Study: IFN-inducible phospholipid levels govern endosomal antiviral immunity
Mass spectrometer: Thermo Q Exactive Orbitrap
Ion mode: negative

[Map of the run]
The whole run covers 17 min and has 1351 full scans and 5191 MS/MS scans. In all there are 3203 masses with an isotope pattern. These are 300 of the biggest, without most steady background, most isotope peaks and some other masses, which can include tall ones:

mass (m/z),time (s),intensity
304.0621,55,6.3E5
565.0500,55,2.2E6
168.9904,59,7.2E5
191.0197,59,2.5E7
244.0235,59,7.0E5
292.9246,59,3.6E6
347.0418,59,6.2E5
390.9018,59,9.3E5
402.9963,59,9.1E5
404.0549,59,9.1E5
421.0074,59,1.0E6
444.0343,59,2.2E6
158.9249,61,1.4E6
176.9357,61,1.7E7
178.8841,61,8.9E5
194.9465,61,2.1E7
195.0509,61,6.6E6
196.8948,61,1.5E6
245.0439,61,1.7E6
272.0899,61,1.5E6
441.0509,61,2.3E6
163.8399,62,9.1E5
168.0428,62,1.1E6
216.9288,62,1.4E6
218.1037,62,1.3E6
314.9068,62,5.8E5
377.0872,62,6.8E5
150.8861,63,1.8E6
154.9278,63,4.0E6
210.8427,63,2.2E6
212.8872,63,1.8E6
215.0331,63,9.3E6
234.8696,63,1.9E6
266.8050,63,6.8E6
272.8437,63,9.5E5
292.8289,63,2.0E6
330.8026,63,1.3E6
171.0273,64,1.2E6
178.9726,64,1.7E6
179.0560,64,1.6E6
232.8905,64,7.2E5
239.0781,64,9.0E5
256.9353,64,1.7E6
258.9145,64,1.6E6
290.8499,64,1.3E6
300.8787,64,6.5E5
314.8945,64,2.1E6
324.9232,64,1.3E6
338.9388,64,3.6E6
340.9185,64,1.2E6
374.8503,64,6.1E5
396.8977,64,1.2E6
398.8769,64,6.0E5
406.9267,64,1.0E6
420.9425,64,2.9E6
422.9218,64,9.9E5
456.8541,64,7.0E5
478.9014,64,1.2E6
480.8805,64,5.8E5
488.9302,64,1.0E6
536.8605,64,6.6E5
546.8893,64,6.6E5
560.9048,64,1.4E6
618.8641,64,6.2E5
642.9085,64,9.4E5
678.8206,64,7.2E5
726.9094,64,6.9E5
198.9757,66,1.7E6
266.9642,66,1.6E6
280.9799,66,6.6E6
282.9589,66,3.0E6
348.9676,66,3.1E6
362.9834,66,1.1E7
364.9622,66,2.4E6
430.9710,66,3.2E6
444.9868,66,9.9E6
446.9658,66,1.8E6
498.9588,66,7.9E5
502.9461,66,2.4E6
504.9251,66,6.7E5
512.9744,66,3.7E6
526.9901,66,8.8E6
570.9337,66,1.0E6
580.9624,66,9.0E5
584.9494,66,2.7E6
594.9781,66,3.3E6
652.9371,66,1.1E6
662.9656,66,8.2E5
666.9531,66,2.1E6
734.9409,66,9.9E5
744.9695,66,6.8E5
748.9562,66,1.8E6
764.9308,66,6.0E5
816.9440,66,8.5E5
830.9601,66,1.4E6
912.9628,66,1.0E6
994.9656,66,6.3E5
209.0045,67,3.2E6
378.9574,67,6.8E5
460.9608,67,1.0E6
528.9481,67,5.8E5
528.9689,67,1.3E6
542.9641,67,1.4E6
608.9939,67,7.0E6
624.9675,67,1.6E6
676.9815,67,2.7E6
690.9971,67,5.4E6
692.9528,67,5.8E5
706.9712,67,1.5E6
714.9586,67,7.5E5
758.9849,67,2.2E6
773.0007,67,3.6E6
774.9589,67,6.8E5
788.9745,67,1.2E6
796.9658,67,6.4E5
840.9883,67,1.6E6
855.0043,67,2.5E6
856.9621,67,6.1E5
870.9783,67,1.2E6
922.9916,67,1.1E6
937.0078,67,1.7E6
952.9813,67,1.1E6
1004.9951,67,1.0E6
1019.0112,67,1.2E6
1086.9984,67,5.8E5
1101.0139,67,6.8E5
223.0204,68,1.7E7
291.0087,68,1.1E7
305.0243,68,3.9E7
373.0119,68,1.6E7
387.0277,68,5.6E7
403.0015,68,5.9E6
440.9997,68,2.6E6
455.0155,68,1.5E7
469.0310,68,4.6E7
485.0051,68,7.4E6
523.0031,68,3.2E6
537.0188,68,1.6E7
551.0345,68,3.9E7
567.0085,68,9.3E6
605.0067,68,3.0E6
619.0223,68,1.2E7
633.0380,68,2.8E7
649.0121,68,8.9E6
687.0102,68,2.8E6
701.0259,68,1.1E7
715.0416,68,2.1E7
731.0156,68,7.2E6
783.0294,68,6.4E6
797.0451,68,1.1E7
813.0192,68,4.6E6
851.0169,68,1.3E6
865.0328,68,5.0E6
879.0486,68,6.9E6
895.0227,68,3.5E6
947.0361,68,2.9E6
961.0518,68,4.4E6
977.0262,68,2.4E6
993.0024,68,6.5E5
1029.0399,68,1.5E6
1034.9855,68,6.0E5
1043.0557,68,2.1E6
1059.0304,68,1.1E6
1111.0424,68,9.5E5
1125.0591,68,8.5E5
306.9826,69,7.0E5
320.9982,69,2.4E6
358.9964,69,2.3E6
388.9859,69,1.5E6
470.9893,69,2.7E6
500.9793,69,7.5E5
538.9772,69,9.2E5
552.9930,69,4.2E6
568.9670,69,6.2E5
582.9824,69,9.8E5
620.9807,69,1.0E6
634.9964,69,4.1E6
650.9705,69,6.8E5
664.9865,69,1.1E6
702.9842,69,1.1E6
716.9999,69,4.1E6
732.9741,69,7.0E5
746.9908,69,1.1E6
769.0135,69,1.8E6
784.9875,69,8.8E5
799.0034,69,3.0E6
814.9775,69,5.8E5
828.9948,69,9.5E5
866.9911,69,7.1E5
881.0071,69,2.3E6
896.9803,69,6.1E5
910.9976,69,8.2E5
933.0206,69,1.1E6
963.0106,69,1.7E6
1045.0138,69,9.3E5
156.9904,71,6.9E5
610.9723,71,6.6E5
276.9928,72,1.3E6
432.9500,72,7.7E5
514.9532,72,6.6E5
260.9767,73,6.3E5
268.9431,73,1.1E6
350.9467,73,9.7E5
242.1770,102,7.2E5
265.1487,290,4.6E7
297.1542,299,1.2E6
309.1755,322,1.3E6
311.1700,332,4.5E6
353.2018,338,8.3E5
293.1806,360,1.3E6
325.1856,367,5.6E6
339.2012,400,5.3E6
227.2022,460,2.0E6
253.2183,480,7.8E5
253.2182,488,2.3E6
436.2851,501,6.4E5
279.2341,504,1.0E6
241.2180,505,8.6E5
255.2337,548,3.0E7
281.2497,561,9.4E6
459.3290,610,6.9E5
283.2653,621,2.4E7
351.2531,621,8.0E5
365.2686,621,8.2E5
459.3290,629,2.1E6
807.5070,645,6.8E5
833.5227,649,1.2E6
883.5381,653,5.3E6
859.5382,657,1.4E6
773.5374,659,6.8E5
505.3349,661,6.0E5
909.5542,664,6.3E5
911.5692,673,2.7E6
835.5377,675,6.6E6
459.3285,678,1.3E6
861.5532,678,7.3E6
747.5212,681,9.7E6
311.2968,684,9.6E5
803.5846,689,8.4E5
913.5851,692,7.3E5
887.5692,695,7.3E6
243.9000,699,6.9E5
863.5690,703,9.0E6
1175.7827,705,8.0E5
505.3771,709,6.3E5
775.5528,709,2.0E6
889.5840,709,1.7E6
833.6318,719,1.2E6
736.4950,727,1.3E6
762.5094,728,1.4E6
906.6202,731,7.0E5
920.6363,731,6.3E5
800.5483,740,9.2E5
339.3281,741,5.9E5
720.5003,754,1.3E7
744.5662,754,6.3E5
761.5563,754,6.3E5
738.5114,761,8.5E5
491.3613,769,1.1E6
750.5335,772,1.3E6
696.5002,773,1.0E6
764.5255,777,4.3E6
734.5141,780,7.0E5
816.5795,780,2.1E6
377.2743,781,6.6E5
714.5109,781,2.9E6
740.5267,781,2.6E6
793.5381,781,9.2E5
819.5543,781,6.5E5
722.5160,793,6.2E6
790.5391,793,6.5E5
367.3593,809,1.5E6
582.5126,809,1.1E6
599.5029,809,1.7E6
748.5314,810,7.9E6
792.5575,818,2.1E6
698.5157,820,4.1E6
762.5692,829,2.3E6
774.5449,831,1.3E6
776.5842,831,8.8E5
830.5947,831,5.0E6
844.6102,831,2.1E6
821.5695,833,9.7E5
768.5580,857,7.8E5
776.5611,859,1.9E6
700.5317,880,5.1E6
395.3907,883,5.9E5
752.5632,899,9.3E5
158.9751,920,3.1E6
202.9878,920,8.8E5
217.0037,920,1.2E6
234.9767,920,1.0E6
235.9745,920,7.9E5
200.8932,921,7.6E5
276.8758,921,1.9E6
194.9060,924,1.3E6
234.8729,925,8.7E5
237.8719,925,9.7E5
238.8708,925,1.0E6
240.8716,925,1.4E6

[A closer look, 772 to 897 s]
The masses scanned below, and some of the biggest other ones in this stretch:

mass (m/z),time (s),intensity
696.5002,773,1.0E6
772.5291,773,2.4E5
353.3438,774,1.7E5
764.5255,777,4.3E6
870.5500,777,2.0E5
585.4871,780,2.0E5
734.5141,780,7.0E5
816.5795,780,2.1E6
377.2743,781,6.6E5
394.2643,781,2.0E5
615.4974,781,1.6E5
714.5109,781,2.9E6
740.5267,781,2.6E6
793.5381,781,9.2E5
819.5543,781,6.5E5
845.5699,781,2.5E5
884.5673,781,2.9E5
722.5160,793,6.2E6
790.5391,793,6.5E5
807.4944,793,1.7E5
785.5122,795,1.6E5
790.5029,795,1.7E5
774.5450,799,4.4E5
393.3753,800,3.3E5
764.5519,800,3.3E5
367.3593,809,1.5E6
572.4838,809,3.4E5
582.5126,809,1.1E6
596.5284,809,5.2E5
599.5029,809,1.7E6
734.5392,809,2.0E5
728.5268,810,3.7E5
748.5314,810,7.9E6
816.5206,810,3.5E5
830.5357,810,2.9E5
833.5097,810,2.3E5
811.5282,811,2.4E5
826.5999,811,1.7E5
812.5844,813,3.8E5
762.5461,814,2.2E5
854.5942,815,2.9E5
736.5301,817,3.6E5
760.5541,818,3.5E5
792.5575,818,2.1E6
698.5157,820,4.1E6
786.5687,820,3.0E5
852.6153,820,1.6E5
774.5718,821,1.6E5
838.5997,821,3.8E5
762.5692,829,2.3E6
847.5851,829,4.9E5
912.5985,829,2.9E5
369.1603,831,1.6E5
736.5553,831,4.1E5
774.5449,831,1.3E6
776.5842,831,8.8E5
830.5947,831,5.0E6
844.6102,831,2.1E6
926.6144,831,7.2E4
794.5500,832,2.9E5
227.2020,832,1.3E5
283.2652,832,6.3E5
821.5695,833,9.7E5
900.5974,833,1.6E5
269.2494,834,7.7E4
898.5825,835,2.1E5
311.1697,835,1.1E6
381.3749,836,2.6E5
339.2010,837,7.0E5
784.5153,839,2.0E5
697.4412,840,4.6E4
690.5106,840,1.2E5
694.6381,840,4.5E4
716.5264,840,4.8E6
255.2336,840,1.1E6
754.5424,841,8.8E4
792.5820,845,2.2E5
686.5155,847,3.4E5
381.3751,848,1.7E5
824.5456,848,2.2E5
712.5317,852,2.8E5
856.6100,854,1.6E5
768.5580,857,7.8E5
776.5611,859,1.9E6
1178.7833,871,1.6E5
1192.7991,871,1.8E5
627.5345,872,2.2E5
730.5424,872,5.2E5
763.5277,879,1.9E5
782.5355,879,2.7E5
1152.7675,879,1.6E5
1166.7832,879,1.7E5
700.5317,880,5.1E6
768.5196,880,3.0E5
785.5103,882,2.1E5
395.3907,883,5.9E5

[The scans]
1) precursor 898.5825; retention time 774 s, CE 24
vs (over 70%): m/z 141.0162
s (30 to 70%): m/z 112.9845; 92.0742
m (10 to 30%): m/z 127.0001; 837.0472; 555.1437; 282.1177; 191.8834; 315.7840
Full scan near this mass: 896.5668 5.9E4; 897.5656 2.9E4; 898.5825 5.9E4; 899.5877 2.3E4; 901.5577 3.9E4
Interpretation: Best ion formula, uncertain: C48H85NO12P-. This ion alone may not settle the call. Much of the strong signal is not assigned to this ion.

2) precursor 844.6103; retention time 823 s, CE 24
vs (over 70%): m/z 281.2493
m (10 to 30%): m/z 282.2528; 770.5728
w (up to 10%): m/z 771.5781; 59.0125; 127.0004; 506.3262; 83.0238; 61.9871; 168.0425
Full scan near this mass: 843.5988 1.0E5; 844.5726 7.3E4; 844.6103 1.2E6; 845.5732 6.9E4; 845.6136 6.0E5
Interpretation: Fragments are those of a phosphatidylcholine. Mass fits PC 18:1_18:1, C44H84NO8P, as [M+CH3COO]-.
Peak formulas, by exact mass: m/z 281.2493 C18H33O2-; m/z 506.3262 C25H49NO7P-; m/z 770.5728 C43H81NO8P- (loss of C3H6O2)

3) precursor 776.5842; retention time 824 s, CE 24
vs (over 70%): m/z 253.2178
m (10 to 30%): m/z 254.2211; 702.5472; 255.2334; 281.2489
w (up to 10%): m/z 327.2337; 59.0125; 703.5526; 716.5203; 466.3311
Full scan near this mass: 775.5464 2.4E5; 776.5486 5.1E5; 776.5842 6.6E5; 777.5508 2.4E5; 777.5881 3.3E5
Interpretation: Composition C42H83NO9P-; not identified further. Likely class: Glycerophospholipids.
Peak formulas, by exact mass: m/z 253.2178 C16H29O2-; m/z 255.2334 C16H31O2-; m/z 281.2489 C18H33O2-; m/z 327.2337 C22H31O2-; m/z 466.3311 C23H49NO6P-; m/z 702.5472 C39H77NO7P- (loss of C3H6O2)

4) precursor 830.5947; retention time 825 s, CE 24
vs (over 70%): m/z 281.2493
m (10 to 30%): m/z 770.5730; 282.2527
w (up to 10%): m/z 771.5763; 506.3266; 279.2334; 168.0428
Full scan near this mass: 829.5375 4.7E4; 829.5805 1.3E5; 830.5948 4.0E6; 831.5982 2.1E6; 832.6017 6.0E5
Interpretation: Comes out with scan 2, and together they fit one molecule, C44H84NO8P, as [M+CH3COO]- there and [M+HCOO]- here. [M+HCOO]- of PC 18:1_18:1, C44H84NO8P (rule-based lipid annotation).
Peak formulas, by exact mass: m/z 281.2493 C18H33O2-; m/z 770.5730 C43H81NO8P- (loss of C2H4O2)

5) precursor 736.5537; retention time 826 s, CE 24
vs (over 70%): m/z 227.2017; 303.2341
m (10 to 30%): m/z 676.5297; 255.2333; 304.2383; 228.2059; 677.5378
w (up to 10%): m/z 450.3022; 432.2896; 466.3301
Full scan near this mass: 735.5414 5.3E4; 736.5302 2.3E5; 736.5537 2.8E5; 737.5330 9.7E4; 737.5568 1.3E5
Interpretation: Tentatively the lipid PC O-30:0 (C38H78NO7P, [M+HCOO]-). This scan alone may not settle the call.
Peak formulas, by exact mass: m/z 227.2017 C14H27O2-; m/z 255.2333 C16H31O2-; m/z 303.2341 C20H31O2-; m/z 432.2896 C22H43NO5P-; m/z 466.3301 C23H49NO6P-; m/z 676.5297 C37H75NO7P- (loss of C2H4O2)

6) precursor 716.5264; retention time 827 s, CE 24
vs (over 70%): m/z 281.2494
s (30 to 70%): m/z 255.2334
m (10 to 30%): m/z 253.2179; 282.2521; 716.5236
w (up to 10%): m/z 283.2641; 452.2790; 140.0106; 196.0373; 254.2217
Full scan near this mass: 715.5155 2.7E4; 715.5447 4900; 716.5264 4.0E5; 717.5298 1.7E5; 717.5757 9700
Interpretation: [M-H]- of PE 16:0_18:1, C39H76NO8P (rule-based lipid annotation).
Peak formulas, by exact mass: m/z 253.2179 C16H29O2-; m/z 255.2334 C16H31O2-; m/z 281.2494 C18H33O2-; m/z 283.2641 C18H35O2-; m/z 452.2790 C21H43NO7P-; m/z 716.5236 C39H75NO8P- (precursor)

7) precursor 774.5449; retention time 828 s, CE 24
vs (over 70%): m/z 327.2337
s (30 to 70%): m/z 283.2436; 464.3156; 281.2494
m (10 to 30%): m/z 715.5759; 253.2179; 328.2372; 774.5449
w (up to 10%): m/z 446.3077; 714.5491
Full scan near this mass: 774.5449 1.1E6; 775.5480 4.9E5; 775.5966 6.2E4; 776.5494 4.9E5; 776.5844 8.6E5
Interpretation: Tentative: PE O-40:7 (C45H78NO7P, [M-H]-).
Peak formulas, by exact mass: m/z 283.2436 C21H31-; m/z 327.2337 C22H31O2-; m/z 464.3156 C23H47NO6P-; m/z 774.5449 C45H77NO7P- (precursor)

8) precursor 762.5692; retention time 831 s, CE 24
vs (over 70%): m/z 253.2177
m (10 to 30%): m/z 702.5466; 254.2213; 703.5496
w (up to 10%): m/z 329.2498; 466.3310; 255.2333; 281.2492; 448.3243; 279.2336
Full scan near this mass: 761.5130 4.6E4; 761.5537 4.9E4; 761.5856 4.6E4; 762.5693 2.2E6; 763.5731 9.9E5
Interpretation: Tentatively the lipid PC O-32:1 (C40H80NO7P, [M+HCOO]-).
Peak formulas, by exact mass: m/z 253.2177 C16H29O2-; m/z 255.2333 C16H31O2-; m/z 329.2498 C22H33O2-; m/z 466.3310 C23H49NO6P-; m/z 702.5466 C39H77NO7P- (loss of C2H4O2)

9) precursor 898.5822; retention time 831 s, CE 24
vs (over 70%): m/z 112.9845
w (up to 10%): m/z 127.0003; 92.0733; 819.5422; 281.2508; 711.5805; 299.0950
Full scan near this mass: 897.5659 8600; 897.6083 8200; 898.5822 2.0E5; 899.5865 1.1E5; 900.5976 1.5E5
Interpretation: Elutes with scan 2, and the two masses fit one molecule, C44H84NO8P, as [M+CH3COO]- there and [M+CF3COO]- here. Without that clue: Best ion formula, uncertain: C46H86NNaO12P-. This ion alone may not settle the call.

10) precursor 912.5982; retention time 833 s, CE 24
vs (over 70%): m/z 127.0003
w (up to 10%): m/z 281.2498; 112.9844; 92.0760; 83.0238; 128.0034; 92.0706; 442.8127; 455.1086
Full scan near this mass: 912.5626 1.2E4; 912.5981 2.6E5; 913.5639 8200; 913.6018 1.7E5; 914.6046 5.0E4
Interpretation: Best ion formula, uncertain: C47H88NNaO12P-. This ion alone may not settle the call.

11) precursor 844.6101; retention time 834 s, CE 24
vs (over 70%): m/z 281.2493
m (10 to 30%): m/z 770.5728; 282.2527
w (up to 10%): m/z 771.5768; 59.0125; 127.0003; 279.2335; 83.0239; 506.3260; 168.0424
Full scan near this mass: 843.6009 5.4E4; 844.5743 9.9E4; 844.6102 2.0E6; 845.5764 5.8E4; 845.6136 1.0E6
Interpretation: PC 18:1_18:1, C44H84NO8P, [M+CH3COO]-; phosphatidylcholine by its class-specific fragments. Chain lengths come from the fragments; sn-positions and double-bond positions are open.
Peak formulas, by exact mass: m/z 279.2335 C18H31O2-; m/z 281.2493 C18H33O2-; m/z 770.5728 C43H81NO8P- (loss of C3H6O2)

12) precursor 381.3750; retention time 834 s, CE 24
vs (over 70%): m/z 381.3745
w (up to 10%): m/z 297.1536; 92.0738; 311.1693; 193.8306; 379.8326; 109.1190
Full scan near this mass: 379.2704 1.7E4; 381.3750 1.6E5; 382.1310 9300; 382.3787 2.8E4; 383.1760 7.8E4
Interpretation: Best ion formula, uncertain: C25H49O2-. This scan alone may not settle the call.

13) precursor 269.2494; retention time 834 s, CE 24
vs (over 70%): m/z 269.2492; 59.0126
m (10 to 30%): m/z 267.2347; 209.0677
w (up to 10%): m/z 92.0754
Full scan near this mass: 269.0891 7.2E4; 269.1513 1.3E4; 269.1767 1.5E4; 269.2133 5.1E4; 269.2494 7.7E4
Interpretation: Composition C17H33O2-; not identified further. May be an in-source fragment. The spectrum may be mixed.

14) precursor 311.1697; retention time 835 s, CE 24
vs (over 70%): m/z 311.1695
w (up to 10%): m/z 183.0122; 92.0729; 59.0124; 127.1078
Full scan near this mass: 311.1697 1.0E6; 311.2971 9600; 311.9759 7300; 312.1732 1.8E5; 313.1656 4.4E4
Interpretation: Best ion formula, uncertain: C17H27O3S-.

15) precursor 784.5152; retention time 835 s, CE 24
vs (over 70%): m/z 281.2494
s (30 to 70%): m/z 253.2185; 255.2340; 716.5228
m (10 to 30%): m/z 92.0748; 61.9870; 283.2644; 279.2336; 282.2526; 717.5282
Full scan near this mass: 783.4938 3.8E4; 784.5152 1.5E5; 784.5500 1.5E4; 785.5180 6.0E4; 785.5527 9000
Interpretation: Appears at about the same time as scan 6, and together they fit one molecule, C39H76NO8P, as [M-H]- there and [M-H+HCOONa]- here. The ion is then C40H76NNaO10P-.
Peak formulas, by exact mass: m/z 253.2185 C16H29O2-; m/z 255.2340 C16H31O2-; m/z 279.2336 C18H31O2-; m/z 281.2494 C18H33O2-; m/z 283.2644 C18H35O2-

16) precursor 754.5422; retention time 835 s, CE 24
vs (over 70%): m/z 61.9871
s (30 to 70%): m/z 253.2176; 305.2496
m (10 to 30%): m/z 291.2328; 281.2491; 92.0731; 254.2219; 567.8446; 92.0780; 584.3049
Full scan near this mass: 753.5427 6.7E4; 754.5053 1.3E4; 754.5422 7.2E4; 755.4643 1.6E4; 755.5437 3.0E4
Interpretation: Best ion formula, uncertain: C42H77NO8P-.

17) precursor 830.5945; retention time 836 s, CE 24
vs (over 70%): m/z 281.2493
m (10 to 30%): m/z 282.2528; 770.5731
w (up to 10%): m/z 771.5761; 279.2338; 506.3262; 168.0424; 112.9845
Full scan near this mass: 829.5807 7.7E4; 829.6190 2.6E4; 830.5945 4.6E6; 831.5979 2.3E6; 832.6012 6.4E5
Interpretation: This mass peaks at the same time as that of scan 2, and together they fit one molecule, C44H84NO8P, as [M+CH3COO]- there and [M+HCOO]- here. [M+HCOO]- of PC 18:1_18:1, C44H84NO8P (rule-based lipid annotation).
Peak formulas, by exact mass: m/z 279.2338 C18H31O2-; m/z 281.2493 C18H33O2-; m/z 770.5731 C43H81NO8P- (loss of C2H4O2)

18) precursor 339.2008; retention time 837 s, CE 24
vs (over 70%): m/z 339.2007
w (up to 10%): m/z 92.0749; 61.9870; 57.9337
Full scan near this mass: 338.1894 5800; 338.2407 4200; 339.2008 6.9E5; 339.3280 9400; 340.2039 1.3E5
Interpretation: Best ion formula, uncertain: C19H31O3S-. This scan alone may not settle the call.

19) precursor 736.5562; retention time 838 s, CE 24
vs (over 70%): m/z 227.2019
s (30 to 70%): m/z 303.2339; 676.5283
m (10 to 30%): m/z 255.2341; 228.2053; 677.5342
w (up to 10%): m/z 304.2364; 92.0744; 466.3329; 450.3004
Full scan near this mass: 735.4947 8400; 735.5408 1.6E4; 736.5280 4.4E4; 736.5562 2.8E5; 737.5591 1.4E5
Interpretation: Tentatively the lipid PC O-30:0 (C38H78NO7P, [M+HCOO]-).
Peak formulas, by exact mass: m/z 227.2019 C14H27O2-; m/z 255.2341 C16H31O2-; m/z 303.2339 C20H31O2-; m/z 450.3004 C22H45NO6P-; m/z 676.5283 C37H75NO7P- (loss of C2H4O2)

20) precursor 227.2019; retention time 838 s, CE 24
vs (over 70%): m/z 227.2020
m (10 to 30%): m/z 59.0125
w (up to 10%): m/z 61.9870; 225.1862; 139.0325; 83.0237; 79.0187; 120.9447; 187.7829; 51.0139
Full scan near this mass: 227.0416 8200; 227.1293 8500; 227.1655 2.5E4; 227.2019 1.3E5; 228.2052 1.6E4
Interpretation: Best ion formula, uncertain: C14H27O2-. May be an in-source fragment.

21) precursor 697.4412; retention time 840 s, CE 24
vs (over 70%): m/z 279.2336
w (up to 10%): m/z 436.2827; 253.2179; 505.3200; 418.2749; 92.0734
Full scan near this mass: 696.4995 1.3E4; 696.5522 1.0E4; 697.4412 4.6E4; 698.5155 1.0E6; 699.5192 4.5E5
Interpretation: Candidate ion formulas, none certain: C35H61N4O10- 0.09.

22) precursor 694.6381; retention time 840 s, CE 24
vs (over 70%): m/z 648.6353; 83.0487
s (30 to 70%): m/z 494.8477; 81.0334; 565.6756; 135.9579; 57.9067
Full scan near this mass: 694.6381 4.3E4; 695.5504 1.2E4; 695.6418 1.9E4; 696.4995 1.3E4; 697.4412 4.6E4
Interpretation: Best ion formula, uncertain: C43H84NO5-.

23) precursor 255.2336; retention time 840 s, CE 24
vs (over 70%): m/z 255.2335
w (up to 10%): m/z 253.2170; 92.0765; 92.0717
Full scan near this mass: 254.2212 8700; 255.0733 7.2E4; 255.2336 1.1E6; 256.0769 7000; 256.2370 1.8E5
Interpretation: Best ion formula, uncertain: C16H31O2-. May be an in-source fragment.

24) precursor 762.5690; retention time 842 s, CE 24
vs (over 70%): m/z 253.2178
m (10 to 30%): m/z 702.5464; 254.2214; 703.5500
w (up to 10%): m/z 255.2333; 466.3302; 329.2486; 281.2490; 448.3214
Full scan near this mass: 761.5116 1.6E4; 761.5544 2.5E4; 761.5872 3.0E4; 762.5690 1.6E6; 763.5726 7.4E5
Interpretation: Tentatively the lipid PC O-32:1 (C40H80NO7P, [M+HCOO]-).
Peak formulas, by exact mass: m/z 253.2178 C16H29O2-; m/z 255.2333 C16H31O2-; m/z 466.3302 C23H49NO6P-; m/z 702.5464 C39H77NO7P- (loss of C2H4O2)

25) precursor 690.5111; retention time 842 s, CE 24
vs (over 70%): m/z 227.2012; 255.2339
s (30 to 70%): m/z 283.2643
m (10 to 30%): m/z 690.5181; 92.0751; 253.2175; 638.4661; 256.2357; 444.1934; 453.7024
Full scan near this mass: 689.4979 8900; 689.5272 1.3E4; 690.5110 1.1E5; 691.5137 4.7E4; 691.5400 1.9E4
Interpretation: Tentatively the lipid PE 32:0 (C37H74NO8P, [M-H]-).
Peak formulas, by exact mass: m/z 227.2012 C14H27O2-; m/z 253.2175 C16H29O2-; m/z 255.2339 C16H31O2-; m/z 283.2643 C18H35O2-

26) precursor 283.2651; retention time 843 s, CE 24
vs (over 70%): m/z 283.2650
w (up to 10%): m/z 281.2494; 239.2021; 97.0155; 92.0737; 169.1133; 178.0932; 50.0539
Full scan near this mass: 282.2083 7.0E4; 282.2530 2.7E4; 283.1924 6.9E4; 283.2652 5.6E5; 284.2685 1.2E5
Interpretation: Composition C18H35O2-; not identified further. May be an in-source fragment.

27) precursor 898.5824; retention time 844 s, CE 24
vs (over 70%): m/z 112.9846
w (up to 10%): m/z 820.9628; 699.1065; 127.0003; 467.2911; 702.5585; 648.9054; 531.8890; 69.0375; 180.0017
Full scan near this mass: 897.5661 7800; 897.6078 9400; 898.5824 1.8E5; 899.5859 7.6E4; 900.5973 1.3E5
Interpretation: This mass peaks at the same time as that of scan 2, and the two masses fit one molecule, C44H84NO8P, as [M+CH3COO]- there and [M+CF3COO]- here. Going by this scan only: Composition C46H86NNaO12P-; not identified further. This ion alone may not settle the call.

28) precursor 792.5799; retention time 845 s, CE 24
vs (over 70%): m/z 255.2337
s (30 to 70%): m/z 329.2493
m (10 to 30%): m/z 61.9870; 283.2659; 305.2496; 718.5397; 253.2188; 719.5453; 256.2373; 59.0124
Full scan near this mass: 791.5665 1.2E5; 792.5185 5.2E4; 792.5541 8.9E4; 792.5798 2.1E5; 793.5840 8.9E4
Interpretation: phosphatidylcholine; PC 16:0_16:0; C40H80NO8P; [M+CH3COO]-.
Peak formulas, by exact mass: m/z 255.2337 C16H31O2-; m/z 305.2496 C20H33O2-; m/z 329.2493 C22H33O2-; m/z 718.5397 C39H77NO8P- (loss of C3H6O2)

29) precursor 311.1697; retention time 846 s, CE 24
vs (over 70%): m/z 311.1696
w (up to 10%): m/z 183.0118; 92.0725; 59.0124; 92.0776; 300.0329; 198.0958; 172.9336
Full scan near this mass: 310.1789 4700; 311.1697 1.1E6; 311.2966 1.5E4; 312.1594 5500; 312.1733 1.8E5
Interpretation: Composition C17H27O3S-; not identified further. This scan alone may not settle the call.

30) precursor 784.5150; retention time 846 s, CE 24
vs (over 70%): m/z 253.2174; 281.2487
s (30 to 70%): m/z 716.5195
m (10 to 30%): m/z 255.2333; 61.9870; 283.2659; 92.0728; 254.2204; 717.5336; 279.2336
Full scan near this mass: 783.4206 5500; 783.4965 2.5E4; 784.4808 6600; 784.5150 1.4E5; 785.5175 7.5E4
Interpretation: This mass peaks at the same time as that of scan 6, and the two masses fit one molecule, C39H76NO8P, as [M-H]- there and [M-H+HCOONa]- here. That would make the ion C40H76NNaO10P-.
Peak formulas, by exact mass: m/z 92.0728 C3H10NO2-; m/z 253.2174 C16H29O2-; m/z 255.2333 C16H31O2-; m/z 279.2336 C18H31O2-; m/z 281.2487 C18H33O2-

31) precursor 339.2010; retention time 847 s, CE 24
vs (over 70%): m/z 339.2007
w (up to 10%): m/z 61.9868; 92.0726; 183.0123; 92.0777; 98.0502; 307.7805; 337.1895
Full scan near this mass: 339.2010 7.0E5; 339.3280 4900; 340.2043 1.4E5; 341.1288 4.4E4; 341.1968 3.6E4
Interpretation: Best ion formula, uncertain: C19H31O3S-. This scan alone may not settle the call.

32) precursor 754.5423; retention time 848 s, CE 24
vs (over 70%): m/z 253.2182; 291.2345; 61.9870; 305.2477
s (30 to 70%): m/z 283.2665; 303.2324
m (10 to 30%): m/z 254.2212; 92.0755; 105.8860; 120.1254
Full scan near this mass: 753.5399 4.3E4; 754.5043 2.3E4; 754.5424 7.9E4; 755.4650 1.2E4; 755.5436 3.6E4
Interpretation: Comes out with scan 28, and the two masses fit one molecule, C40H80NO8P, as [M+CH3COO]- there and [M+Na-2H]- here. Going by this scan only: Best ion formula, uncertain: C42H77NO8P-.

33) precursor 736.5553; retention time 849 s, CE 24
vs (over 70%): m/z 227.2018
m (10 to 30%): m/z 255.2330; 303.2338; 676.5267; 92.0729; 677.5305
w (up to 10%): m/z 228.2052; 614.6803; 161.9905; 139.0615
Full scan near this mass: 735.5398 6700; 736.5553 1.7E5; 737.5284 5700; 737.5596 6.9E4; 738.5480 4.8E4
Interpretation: Tentatively the lipid PC O-30:0 (C38H78NO7P, [M+HCOO]-).
Peak formulas, by exact mass: m/z 92.0729 C3H10NO2-; m/z 139.0615 C4H11O5-; m/z 227.2018 C14H27O2-; m/z 255.2330 C16H31O2-; m/z 303.2338 C20H31O2-

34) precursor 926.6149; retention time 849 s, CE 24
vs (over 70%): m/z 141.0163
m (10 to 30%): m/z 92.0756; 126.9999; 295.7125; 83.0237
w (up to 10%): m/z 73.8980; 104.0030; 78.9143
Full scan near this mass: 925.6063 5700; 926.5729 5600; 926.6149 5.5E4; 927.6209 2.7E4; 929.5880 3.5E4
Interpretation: Best ion formula, uncertain: C50H89NO12P-. This ion alone may not settle the call. Much of the strong signal is not assigned to this ion.

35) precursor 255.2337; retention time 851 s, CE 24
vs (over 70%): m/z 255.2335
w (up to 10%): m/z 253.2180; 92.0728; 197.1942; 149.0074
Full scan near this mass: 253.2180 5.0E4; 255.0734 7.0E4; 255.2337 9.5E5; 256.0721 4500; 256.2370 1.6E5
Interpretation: Best ion formula, uncertain: C16H31O2-. May be an in-source fragment.

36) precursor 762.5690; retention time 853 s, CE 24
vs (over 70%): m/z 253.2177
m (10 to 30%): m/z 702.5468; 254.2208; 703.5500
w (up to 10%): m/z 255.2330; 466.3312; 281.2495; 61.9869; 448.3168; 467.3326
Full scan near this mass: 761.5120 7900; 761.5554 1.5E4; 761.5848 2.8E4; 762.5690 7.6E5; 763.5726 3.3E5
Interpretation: Tentatively the lipid PC O-32:1 (C40H80NO7P, [M+HCOO]-).
Peak formulas, by exact mass: m/z 253.2177 C16H29O2-; m/z 255.2330 C16H31O2-; m/z 281.2495 C18H33O2-; m/z 466.3312 C23H49NO6P-; m/z 702.5468 C39H77NO7P- (loss of C2H4O2)

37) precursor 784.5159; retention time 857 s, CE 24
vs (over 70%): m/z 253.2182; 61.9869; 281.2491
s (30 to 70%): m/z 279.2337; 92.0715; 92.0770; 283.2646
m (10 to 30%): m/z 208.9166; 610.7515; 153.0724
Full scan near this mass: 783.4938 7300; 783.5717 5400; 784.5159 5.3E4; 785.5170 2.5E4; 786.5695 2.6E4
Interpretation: This mass peaks at the same time as that of scan 6, and the two masses fit one molecule, C39H76NO8P, as [M-H]- there and [M-H+HCOONa]- here. Without that clue: Best ion formula, uncertain: C42H75NO10P-.
Peak formulas, by exact mass: m/z 92.0715 C3H10NO2-; m/z 253.2182 C16H29O2-; m/z 279.2337 C18H31O2-; m/z 281.2491 C18H33O2-; m/z 283.2646 C18H35O2-

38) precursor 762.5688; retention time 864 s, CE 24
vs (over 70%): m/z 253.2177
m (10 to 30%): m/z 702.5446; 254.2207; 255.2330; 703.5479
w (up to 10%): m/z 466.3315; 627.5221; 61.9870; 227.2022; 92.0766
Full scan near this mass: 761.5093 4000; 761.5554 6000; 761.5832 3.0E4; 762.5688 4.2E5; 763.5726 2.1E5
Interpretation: Tentatively the lipid PC O-32:1 (C40H80NO7P, [M+HCOO]-).
Peak formulas, by exact mass: m/z 253.2177 C16H29O2-; m/z 255.2330 C16H31O2-; m/z 466.3315 C23H49NO6P-; m/z 702.5446 C39H77NO7P- (loss of C2H4O2)

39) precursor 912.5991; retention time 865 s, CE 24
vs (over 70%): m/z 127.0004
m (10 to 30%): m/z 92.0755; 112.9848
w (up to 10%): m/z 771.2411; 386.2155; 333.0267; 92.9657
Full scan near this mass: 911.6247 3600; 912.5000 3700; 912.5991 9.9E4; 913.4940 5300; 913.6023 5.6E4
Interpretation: Best ion formula, uncertain: C47H88NNaO12P-. This ion alone may not settle the call.

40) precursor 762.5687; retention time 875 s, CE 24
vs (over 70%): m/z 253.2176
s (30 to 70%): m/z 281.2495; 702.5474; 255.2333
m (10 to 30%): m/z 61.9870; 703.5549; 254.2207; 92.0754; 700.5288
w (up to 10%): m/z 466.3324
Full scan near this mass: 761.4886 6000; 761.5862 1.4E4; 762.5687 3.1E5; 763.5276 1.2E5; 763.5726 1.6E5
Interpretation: Composition C41H81NO9P-; not identified further.
Peak formulas, by exact mass: m/z 253.2176 C16H29O2-; m/z 255.2333 C16H31O2-; m/z 281.2495 C18H33O2-; m/z 466.3324 C23H49NO6P-; m/z 700.5288 C39H75NO7P- (loss of C2H6O2); m/z 702.5474 C39H77NO7P- (loss of C2H4O2)

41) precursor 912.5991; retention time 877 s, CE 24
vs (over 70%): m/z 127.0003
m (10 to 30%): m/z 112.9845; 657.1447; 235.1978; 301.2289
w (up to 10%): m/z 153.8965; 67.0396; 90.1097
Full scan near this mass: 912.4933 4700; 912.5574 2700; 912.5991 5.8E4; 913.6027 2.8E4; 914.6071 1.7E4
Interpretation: Best ion formula, uncertain: C47H88NNaO12P-. This ion alone may not settle the call.

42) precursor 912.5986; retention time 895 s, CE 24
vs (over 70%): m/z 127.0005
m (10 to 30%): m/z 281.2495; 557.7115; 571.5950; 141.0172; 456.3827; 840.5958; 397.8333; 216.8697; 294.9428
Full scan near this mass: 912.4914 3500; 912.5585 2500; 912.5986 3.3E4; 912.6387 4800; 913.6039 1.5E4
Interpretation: Best ion formula, uncertain: C47H88NNaO12P-. This ion alone may not settle the call.

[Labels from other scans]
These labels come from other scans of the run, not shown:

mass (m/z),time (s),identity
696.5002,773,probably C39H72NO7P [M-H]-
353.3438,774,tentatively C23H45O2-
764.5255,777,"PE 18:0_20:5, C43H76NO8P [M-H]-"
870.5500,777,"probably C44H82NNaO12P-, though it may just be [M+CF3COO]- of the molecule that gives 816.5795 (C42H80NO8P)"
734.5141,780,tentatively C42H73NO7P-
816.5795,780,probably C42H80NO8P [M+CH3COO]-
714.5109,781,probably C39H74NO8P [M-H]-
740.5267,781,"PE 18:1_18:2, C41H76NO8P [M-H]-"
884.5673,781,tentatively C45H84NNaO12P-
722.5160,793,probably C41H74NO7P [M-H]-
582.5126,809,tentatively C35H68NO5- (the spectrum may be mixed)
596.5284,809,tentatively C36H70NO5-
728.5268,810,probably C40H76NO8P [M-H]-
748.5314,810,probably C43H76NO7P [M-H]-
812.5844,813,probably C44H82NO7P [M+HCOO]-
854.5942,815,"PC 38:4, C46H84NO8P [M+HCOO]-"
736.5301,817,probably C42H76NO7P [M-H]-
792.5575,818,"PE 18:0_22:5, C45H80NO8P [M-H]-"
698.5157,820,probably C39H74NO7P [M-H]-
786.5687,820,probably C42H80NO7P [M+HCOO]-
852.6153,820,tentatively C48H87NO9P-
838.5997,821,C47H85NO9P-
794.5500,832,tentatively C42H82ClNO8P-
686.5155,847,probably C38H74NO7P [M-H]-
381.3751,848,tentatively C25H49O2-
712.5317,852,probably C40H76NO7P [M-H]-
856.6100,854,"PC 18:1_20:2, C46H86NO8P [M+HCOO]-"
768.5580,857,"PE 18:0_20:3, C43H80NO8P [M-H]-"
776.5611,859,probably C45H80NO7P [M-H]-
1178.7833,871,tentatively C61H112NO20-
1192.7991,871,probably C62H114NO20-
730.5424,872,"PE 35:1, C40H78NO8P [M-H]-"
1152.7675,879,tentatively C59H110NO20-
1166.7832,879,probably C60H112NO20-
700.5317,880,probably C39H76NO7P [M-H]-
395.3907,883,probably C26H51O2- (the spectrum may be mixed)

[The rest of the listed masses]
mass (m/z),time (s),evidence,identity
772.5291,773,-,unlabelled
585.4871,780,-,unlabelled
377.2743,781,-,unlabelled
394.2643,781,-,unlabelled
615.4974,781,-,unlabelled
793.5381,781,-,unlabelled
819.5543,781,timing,probably [M+NO3]- of the molecule that gives 816.5795 (C42H80NO8P)
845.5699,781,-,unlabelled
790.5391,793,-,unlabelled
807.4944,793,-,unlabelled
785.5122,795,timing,probably [M+NO3]- of the molecule that gives 722.5160 (C41H74NO7P)
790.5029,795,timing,probably [M-H+HCOONa]- of the molecule that gives 722.5160 (C41H74NO7P)
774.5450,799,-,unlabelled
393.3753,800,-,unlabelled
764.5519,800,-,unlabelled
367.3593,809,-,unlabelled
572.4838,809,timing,probably [M+Cl]- of the molecule that gives 582.5126 (tentatively C34H67NO3)
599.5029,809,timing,probably [M+NO3]- of the molecule that gives 582.5126 (tentatively C34H67NO3)
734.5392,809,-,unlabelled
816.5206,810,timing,probably [M-H+HCOONa]- of the molecule that gives 748.5314 (C43H76NO7P)
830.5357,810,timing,probably [M-H+CH3COONa]- of the molecule that gives 748.5314 (C43H76NO7P)
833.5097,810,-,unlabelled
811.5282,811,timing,probably [M+NO3]- of the molecule that gives 748.5314 (C43H76NO7P)
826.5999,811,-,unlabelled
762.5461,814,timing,probably [M+Na-2H]- of the molecule that gives 786.5687 (C42H80NO7P)
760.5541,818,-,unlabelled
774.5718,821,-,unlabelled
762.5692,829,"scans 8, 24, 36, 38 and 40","tentatively PC O-32:1, C40H80NO7P [M+HCOO]-"
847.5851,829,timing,probably [M+NO3]- of the molecule that gives 830.5947 (PC 18:1_18:1)
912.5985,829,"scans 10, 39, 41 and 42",tentatively C47H88NNaO12P-
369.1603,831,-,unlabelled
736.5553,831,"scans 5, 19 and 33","tentatively PC O-30:0, C38H78NO7P [M+HCOO]-"
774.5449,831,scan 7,"tentatively PE O-40:7 or an isomer, C45H78NO7P [M-H]-"
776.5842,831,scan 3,C42H83NO9P-
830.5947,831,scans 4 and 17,"PC 18:1_18:1, C44H84NO8P [M+HCOO]-"
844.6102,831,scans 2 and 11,"PC 18:1_18:1, C44H84NO8P [M+CH3COO]-"
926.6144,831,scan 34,tentatively C50H89NO12P- (the spectrum may be mixed)
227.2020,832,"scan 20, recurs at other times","tentatively C14H27O2- (perhaps background, or a peak's tail)"
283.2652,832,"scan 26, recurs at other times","probably C18H35O2- (perhaps background, or a peak's tail)"
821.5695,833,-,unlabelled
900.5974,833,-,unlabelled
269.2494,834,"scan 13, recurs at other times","probably C17H33O2- (the spectrum may be mixed) (perhaps background, or a peak's tail)"
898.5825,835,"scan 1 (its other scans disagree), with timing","tentatively C48H85NO12P- (the spectrum may be mixed), though it may just be [M+HCOO+HCOONa]- of the molecule that gives 830.5947 (PC 18:1_18:1)"
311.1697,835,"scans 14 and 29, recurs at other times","tentatively C17H27O3S- (perhaps background, or a peak's tail)"
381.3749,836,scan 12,tentatively C25H49O2-
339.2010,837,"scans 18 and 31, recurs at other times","tentatively C19H31O3S- (perhaps background, or a peak's tail)"
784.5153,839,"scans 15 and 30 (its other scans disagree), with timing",probably [M-H+HCOONa]- of the molecule that gives 716.5264 (PE 16:0_18:1)
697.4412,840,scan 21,unlabelled
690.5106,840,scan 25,"tentatively PE 32:0, C37H74NO8P [M-H]-"
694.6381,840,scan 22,tentatively C43H84NO5-
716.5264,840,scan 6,"PE 16:0_18:1, C39H76NO8P [M-H]-"
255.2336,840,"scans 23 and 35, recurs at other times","tentatively C16H31O2- (perhaps background, or a peak's tail)"
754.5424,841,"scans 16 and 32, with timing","tentatively C42H77NO8P-, though it may just be [M+Na-2H]- of the molecule that gives 792.5820 (PC 16:0_16:0)"
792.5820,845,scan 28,"PC 16:0_16:0, C40H80NO8P [M+CH3COO]-"
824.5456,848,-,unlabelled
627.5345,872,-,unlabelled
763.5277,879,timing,probably [M+NO3]- of the molecule that gives 700.5317 (C39H76NO7P)
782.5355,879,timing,probably [M-H+CH3COONa]- of the molecule that gives 700.5317 (C39H76NO7P)
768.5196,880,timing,probably [M-H+HCOONa]- of the molecule that gives 700.5317 (C39H76NO7P)
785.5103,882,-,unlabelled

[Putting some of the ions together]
- At 780 s, 2 masses probably come from one molecule, C42H80NO8P: 816.5795 [M+CH3COO]- and 819.5543 [M+NO3]-.
- At 793 s, 3 masses probably come from one molecule, C41H74NO7P: 722.5160 [M-H]-, 785.5122 [M+NO3]- and 790.5029 [M-H+HCOONa]-.
- At 809 s, 3 masses probably come from one molecule, C34H67NO3: 582.5126 [M+HCOO]-, 572.4838 [M+Cl]- and 599.5029 [M+NO3]-.
- At 810 s, 4 masses probably come from one molecule, C43H76NO7P: 748.5314 [M-H]-, 811.5282 [M+NO3]-, 816.5206 [M-H+HCOONa]- and 830.5357 [M-H+CH3COONa]-.
- At 820 s, 2 masses probably come from one molecule, C42H80NO7P: 786.5687 [M+HCOO]- and 762.5461 [M+Na-2H]-.
- At 831 s, 2 masses probably come from one molecule, PC 18:1_18:1 (C44H84NO8P): 830.5947 [M+HCOO]- and 847.5851 [M+NO3]-.
- At 840 s, 2 masses probably come from one molecule, PE 16:0_18:1 (C39H76NO8P): 716.5264 [M-H]- and 784.5153 [M-H+HCOONa]-.
- At 880 s, 4 masses probably come from one molecule, C39H76NO7P: 700.5317 [M-H]-, 763.5277 [M+NO3]-, 768.5196 [M-H+HCOONa]- and 782.5355 [M-H+CH3COONa]-.